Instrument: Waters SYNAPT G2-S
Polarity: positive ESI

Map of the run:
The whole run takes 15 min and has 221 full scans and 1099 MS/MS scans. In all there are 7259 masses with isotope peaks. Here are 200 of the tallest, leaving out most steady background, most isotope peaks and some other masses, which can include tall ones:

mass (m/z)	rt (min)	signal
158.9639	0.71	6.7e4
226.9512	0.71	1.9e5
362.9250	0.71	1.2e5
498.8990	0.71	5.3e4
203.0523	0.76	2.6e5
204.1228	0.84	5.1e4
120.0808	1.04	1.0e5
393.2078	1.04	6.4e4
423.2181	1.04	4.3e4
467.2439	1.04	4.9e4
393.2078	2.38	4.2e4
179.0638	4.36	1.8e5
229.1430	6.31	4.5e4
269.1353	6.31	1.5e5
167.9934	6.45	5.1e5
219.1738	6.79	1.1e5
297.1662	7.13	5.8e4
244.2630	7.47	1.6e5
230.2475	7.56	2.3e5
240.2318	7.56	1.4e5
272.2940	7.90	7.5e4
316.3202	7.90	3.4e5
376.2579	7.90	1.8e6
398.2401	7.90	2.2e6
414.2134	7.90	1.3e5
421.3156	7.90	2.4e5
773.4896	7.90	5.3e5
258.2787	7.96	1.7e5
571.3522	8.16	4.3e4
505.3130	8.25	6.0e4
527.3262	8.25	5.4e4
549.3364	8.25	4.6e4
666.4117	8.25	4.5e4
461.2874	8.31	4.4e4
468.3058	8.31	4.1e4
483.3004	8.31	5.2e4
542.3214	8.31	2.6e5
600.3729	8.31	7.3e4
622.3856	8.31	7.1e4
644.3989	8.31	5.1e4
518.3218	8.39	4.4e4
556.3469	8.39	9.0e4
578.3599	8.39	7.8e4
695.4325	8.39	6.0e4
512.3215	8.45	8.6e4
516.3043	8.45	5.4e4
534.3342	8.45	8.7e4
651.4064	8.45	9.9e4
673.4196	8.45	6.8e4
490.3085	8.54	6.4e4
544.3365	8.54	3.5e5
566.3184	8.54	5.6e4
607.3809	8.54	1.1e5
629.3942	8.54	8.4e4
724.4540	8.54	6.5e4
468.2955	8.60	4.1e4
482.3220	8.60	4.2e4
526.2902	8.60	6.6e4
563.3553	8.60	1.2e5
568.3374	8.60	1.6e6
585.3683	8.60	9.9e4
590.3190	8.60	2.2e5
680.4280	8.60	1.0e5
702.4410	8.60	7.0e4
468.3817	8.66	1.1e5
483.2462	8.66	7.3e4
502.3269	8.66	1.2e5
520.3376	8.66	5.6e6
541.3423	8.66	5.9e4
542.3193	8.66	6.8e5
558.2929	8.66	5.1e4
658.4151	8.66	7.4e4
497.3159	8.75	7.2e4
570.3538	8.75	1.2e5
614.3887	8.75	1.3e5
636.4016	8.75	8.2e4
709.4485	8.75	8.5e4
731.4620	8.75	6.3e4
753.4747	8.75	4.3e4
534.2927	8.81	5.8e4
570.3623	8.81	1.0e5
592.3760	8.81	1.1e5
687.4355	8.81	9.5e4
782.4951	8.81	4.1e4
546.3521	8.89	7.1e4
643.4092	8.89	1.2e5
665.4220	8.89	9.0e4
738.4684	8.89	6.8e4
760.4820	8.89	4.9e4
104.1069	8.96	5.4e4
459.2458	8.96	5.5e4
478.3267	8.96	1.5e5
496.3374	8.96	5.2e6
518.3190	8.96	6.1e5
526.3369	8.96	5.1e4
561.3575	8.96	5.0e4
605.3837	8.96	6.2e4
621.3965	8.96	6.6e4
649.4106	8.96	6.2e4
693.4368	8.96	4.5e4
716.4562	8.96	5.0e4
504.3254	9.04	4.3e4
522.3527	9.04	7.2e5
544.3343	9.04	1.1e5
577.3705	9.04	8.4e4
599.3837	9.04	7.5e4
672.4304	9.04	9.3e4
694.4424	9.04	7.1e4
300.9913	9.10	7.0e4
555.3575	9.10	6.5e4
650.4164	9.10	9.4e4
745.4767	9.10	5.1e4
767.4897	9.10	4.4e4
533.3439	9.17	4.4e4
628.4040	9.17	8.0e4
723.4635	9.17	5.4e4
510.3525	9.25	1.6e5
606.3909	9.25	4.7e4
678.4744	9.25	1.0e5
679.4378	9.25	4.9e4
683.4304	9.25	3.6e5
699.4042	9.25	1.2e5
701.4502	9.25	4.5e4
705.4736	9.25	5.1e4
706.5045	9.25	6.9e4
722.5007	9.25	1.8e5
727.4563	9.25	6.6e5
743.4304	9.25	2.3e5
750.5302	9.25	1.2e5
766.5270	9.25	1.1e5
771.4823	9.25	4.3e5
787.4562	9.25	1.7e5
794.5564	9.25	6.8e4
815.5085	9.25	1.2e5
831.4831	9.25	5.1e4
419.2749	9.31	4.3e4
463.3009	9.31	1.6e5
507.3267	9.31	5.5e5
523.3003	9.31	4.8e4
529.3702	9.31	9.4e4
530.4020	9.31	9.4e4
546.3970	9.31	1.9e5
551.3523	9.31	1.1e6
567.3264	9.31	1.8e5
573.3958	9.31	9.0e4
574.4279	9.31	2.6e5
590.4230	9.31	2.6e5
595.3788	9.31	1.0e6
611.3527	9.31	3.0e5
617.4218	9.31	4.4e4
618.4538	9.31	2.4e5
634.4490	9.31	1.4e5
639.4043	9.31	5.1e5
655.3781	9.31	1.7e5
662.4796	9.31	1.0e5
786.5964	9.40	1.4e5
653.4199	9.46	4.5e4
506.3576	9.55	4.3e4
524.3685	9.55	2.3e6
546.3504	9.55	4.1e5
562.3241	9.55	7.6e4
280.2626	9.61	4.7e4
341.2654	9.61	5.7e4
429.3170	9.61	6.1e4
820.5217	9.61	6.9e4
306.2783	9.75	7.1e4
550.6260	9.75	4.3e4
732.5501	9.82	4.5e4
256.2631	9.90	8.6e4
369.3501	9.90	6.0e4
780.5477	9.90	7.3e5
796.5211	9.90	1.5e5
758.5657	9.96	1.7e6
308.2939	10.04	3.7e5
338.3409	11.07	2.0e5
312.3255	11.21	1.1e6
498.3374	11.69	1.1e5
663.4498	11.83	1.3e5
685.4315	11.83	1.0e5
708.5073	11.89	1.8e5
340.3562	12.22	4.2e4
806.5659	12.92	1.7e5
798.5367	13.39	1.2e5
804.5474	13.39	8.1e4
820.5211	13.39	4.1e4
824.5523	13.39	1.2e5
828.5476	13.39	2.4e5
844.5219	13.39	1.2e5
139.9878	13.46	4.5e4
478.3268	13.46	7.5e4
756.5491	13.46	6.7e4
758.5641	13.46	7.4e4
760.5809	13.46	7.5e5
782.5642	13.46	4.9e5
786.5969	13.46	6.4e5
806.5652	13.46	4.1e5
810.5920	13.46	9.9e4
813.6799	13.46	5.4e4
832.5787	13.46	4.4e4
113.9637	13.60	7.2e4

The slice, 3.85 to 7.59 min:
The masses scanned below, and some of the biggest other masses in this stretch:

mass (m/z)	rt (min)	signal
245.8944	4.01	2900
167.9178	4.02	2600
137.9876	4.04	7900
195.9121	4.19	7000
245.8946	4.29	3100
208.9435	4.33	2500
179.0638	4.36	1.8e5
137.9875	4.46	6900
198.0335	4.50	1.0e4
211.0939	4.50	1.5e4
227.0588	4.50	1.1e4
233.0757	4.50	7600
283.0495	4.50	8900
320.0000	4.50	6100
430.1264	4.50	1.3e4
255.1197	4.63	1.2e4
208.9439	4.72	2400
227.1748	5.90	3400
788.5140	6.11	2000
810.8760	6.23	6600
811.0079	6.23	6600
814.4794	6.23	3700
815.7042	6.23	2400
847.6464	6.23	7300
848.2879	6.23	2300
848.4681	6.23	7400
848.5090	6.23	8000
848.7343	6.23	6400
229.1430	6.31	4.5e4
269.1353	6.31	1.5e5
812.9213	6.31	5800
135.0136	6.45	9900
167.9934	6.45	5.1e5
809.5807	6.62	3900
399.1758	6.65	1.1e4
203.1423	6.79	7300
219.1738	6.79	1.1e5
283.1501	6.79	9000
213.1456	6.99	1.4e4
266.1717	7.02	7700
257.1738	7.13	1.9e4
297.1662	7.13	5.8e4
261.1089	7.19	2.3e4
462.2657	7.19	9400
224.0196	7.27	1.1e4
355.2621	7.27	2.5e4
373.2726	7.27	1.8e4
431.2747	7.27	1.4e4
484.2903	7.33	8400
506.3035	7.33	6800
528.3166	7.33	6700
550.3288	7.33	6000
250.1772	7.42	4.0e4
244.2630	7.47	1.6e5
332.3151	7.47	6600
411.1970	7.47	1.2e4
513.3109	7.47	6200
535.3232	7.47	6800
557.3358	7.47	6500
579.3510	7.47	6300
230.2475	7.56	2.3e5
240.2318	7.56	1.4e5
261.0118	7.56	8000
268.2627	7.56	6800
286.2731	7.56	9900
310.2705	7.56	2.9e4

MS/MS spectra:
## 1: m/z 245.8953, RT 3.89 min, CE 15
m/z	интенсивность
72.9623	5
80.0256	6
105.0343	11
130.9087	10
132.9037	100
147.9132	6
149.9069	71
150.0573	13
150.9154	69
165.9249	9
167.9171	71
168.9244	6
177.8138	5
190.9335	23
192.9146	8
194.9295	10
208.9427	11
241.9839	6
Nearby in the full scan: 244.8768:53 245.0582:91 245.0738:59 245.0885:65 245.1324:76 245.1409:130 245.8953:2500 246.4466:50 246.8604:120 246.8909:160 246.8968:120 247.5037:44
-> Reads as inorganic or metal-containing ion. (p = 0.80)

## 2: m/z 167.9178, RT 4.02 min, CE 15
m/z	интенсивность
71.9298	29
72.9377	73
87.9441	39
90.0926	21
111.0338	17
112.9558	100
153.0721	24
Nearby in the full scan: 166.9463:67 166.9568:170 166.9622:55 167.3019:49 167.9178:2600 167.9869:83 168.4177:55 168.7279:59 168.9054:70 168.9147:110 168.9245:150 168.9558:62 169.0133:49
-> Reads as inorganic or metal-containing ion. This scan alone may not settle the call. (p = 0.78)

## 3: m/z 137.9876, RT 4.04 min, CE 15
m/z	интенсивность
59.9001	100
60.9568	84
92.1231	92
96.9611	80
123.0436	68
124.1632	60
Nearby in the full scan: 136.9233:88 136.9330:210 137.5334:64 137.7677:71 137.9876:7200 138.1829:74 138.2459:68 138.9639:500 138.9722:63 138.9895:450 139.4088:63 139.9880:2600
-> Reads as inorganic or metal-containing ion. This scan alone may not settle the call. (p = 0.77)

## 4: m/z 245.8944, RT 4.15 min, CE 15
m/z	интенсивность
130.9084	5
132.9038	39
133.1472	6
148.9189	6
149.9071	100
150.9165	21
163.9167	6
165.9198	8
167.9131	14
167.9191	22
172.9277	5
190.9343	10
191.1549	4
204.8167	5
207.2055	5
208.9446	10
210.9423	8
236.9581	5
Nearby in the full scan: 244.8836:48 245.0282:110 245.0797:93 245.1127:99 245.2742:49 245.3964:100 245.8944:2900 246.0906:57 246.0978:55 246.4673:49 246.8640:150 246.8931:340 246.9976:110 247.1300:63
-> Reads as inorganic or metal-containing ion. (p = 0.80)

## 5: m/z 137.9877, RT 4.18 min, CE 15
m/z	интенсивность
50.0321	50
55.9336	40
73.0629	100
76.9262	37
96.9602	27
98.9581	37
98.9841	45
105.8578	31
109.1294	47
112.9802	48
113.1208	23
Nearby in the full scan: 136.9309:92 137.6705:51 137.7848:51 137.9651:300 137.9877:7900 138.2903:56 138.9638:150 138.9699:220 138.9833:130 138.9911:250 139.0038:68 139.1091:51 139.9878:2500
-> Reads as inorganic or metal-containing ion. This scan alone may not settle the call. (p = 0.77)

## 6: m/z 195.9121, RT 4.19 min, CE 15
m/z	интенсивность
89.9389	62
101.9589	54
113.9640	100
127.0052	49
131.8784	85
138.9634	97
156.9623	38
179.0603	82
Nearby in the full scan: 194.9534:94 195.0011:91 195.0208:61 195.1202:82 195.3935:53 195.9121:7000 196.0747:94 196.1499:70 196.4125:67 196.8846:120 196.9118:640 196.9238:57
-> Reads as inorganic or metal-containing ion. This scan alone may not settle the call. (p = 0.75)

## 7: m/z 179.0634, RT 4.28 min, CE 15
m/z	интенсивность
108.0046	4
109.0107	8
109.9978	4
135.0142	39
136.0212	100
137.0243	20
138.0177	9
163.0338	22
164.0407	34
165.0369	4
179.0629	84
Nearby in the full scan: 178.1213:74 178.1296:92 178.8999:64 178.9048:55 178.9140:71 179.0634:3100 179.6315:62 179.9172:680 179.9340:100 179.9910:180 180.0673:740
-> [M+H]+ of C9H10N2S; best candidate, uncertain: N,N-dimethyl-1,3-benzothiazol-2-amine, CN(C)c1nc2ccccc2s1. (p = 0.66).
Possible structures for C9H10N2S [M+H]+ (probability):
- N,N-dimethyl-1,3-benzothiazol-2-amine, CN(C)c1nc2ccccc2s1: 0.66
- not listed: 0.34

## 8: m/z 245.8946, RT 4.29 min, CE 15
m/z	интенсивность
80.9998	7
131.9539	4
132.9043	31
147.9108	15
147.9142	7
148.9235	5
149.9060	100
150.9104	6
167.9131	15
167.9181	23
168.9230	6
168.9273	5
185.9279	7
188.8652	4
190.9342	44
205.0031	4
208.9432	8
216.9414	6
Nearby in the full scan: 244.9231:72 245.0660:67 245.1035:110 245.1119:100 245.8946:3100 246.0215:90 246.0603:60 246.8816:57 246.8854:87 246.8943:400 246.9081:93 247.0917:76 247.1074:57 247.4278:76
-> Reads as inorganic or metal-containing ion. (p = 0.80)

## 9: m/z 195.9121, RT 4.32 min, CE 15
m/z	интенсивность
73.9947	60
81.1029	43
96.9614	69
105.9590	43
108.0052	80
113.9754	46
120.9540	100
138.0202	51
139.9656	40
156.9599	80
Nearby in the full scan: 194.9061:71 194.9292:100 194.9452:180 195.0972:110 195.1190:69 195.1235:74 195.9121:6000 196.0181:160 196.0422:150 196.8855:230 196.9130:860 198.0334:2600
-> Reads as inorganic or metal-containing ion. This scan alone may not settle the call. (p = 0.78)

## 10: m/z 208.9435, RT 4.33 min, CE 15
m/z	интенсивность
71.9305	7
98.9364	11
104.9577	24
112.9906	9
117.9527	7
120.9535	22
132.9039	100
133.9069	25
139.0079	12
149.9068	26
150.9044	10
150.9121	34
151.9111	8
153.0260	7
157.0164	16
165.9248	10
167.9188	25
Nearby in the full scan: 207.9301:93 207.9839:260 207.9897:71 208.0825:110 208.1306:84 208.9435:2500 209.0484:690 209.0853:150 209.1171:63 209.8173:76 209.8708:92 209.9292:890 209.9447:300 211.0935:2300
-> Reads as inorganic or metal-containing ion. (p = 0.80)

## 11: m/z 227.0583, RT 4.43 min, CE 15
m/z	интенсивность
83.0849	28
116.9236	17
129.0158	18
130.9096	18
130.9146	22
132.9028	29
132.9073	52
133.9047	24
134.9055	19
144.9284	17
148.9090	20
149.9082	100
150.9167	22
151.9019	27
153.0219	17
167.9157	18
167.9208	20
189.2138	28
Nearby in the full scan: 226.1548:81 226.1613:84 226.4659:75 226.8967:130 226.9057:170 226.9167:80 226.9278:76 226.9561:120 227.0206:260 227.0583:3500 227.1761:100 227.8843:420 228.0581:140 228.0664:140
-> Tentative composition C8H11N4O2S+. This scan alone may not settle the call. Much of the strong signal is not assigned to this ion.

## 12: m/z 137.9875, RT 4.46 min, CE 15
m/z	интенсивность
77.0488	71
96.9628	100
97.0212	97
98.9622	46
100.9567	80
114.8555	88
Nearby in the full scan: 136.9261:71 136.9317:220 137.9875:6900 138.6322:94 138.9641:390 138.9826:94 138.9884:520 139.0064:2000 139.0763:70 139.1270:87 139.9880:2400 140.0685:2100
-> Reads as inorganic or metal-containing ion. This scan alone may not settle the call. (p = 0.76)

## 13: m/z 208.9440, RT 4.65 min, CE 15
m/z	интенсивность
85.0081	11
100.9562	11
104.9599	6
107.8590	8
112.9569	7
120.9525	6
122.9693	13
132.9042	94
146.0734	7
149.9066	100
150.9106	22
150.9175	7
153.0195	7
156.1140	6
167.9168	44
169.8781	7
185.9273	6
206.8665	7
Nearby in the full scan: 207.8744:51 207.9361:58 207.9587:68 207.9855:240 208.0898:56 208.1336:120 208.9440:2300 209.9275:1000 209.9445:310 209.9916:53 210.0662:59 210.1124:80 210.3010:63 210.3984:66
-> Reads as inorganic or metal-containing ion. (p = 0.80)

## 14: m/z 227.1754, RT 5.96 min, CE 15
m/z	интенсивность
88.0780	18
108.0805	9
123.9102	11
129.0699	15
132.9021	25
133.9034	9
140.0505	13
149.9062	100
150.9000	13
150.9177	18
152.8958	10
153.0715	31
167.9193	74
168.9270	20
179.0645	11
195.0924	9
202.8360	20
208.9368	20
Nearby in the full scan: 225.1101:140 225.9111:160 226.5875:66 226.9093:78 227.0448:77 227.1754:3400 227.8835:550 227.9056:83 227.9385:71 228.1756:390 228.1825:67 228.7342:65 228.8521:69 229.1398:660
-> Not annotated.

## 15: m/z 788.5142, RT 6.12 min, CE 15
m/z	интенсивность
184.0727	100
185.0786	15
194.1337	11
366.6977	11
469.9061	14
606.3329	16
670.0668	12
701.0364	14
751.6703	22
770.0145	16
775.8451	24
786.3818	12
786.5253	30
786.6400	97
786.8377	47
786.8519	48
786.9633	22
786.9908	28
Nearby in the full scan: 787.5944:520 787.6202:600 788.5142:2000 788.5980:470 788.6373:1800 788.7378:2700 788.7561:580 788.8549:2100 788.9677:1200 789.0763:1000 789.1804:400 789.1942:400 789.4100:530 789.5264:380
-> Tentative composition C43H76NNaO8P+. This ion alone may not settle the call. Much of the strong signal is not assigned to this ion. The spectrum may be mixed.

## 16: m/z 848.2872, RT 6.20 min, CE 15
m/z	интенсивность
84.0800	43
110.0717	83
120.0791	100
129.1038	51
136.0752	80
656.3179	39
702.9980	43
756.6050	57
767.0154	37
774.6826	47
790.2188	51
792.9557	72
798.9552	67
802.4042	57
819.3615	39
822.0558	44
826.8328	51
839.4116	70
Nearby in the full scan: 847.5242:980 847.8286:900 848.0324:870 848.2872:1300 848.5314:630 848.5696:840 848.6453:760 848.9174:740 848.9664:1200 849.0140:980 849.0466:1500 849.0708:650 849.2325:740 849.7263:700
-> Not annotated. The spectrum may be mixed.

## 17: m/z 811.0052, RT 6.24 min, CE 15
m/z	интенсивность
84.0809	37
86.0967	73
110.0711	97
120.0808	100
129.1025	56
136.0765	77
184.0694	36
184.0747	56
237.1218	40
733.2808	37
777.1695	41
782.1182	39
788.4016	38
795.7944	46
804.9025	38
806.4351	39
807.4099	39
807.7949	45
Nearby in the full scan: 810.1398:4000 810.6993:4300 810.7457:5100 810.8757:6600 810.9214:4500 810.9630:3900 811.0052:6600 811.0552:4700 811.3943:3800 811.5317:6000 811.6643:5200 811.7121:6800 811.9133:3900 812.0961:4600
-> No annotation. The spectrum may be mixed.

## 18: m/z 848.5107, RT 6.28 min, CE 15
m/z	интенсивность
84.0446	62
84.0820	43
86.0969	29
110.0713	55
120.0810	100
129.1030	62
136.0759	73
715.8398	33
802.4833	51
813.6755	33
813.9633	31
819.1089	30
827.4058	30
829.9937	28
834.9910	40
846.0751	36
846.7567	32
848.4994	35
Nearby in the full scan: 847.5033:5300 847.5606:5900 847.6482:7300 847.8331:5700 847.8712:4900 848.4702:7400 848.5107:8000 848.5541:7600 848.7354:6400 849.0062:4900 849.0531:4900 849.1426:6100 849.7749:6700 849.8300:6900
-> No annotation. The spectrum may be mixed.

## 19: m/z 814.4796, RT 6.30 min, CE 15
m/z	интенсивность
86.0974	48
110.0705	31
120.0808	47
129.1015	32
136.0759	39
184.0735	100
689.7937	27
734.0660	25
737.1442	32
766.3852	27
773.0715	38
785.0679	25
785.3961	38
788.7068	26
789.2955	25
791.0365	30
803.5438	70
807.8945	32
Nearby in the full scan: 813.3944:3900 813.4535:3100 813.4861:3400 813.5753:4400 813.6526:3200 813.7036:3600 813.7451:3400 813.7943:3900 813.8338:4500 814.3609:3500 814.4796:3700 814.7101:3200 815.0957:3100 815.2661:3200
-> Not annotated. The spectrum may be mixed.

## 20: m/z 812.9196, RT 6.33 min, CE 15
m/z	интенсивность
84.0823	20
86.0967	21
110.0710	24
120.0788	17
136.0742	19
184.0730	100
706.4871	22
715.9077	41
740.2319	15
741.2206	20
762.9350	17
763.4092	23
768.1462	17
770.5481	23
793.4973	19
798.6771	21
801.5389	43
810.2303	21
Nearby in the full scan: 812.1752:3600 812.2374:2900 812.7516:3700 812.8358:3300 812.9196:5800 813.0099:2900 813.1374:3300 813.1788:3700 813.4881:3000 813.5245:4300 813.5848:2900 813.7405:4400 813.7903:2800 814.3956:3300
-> Unknown. The spectrum may be mixed.

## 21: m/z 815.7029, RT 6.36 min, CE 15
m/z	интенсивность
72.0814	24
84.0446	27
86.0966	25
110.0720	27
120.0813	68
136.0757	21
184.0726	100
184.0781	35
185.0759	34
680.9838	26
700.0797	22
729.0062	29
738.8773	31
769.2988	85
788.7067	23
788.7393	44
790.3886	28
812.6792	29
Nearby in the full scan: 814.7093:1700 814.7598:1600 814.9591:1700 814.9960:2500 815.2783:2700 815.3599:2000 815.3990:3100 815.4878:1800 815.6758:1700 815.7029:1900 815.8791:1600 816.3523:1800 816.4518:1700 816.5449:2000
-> Unassigned. The spectrum may be mixed.

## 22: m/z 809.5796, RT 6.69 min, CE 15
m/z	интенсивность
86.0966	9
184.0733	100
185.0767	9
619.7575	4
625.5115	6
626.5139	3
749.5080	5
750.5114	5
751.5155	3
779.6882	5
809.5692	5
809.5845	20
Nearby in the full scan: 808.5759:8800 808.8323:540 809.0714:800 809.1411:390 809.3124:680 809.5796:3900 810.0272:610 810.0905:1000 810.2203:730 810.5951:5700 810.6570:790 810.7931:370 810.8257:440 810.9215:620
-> Tentative composition C45H82N2O8P+. This ion alone may not settle the call. (p = 0.79) The spectrum may be mixed.

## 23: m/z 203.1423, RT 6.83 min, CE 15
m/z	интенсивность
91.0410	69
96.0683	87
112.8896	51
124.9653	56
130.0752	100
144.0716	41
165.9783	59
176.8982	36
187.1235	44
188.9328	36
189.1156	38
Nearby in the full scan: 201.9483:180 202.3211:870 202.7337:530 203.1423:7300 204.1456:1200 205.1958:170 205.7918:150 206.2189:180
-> The ion is C14H19O+. Possibly formed in the source. Much of the strong signal is not assigned to this ion.

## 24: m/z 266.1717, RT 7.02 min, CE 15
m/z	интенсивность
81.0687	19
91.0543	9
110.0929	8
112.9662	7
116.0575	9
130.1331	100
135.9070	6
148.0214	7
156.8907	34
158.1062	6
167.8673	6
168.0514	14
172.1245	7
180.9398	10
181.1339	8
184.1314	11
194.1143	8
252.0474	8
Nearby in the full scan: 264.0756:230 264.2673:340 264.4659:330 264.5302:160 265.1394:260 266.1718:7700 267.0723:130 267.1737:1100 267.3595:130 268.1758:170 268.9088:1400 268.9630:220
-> Unknown.

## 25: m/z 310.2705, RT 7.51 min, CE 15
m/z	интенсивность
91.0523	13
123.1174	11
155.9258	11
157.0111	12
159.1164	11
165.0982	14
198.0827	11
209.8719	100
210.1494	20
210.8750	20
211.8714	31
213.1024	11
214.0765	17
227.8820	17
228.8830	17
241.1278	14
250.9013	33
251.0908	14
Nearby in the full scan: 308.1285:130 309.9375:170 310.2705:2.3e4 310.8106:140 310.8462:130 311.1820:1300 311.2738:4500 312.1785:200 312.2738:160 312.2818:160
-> Tentative composition C17H37NNaO2+. This ion alone may not settle the call. Much of the strong signal is not assigned to this ion.

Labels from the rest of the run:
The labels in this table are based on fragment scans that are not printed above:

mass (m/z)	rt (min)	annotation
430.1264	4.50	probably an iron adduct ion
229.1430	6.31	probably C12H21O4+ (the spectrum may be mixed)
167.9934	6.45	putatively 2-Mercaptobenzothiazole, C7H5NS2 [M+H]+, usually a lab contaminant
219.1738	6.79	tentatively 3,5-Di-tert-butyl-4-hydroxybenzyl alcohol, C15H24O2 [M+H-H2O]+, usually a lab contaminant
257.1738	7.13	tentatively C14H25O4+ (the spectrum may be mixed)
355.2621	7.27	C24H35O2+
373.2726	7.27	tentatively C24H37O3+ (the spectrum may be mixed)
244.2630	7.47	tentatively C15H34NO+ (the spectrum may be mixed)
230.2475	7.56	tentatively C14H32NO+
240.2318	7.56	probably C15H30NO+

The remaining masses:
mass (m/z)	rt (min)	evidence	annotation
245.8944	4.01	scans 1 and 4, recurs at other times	probably an inorganic or metal-containing ion (perhaps background, or a peak's tail)
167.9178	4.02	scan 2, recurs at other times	probably an inorganic or metal-containing ion (perhaps background, or a peak's tail)
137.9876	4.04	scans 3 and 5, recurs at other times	probably an inorganic or metal-containing ion (perhaps background, or a peak's tail)
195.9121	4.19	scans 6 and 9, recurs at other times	probably an inorganic or metal-containing ion (perhaps background, or a peak's tail)
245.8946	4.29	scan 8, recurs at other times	probably an inorganic or metal-containing ion (perhaps background, or a peak's tail)
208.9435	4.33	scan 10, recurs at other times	probably an inorganic or metal-containing ion (perhaps background, or a peak's tail)
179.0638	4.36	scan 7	tentatively N,N-dimethyl-1,3-benzothiazol-2-amine, C9H10N2S [M+H]+, usually a lab contaminant
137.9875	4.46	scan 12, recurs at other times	probably an inorganic or metal-containing ion (perhaps background, or a peak's tail)
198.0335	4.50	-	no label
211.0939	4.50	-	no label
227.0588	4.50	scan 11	tentatively C8H11N4O2S+ (the spectrum may be mixed)
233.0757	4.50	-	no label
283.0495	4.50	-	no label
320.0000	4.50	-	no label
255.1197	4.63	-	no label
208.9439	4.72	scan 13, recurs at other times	probably an inorganic or metal-containing ion (perhaps background, or a peak's tail)
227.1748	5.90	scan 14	no label
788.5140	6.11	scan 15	tentatively C43H76NNaO8P+ (the spectrum may be mixed)
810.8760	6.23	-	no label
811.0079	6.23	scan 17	no label
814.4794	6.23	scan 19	no label
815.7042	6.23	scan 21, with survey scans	probably an isotope peak of 814.7103
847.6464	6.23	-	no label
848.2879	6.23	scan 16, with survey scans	probably an isotope peak of 847.9639
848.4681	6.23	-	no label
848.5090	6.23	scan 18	no label
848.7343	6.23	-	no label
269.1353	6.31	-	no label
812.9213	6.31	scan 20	no label
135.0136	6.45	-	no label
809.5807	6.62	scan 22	tentatively C45H82N2O8P+ (the spectrum may be mixed)
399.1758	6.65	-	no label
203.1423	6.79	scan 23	probably C14H19O+ (the spectrum may be mixed)
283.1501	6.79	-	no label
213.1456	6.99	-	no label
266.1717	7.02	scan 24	no label
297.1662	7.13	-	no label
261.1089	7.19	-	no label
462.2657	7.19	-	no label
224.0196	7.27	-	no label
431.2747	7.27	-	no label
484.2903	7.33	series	likely a PEG-type polymer or detergent, in a series with steps of C2H4O
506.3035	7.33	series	likely a PEG-type polymer or detergent, in a series with steps of C2H4O
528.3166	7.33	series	likely a PEG-type polymer or detergent, in a series with steps of C2H4O
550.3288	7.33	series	likely a PEG-type polymer or detergent, in a series with steps of C2H4O
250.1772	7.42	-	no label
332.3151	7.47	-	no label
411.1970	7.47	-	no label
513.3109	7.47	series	likely a PEG-type polymer or detergent, in a series with steps of C2H4O
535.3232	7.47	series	likely a PEG-type polymer or detergent, in a series with steps of C2H4O
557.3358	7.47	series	likely a PEG-type polymer or detergent, in a series with steps of C2H4O
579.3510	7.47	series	likely a PEG-type polymer or detergent, in a series with steps of C2H4O
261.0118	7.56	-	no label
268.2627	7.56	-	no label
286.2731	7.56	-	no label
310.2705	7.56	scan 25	tentatively C17H37NNaO2+ (the spectrum may be mixed)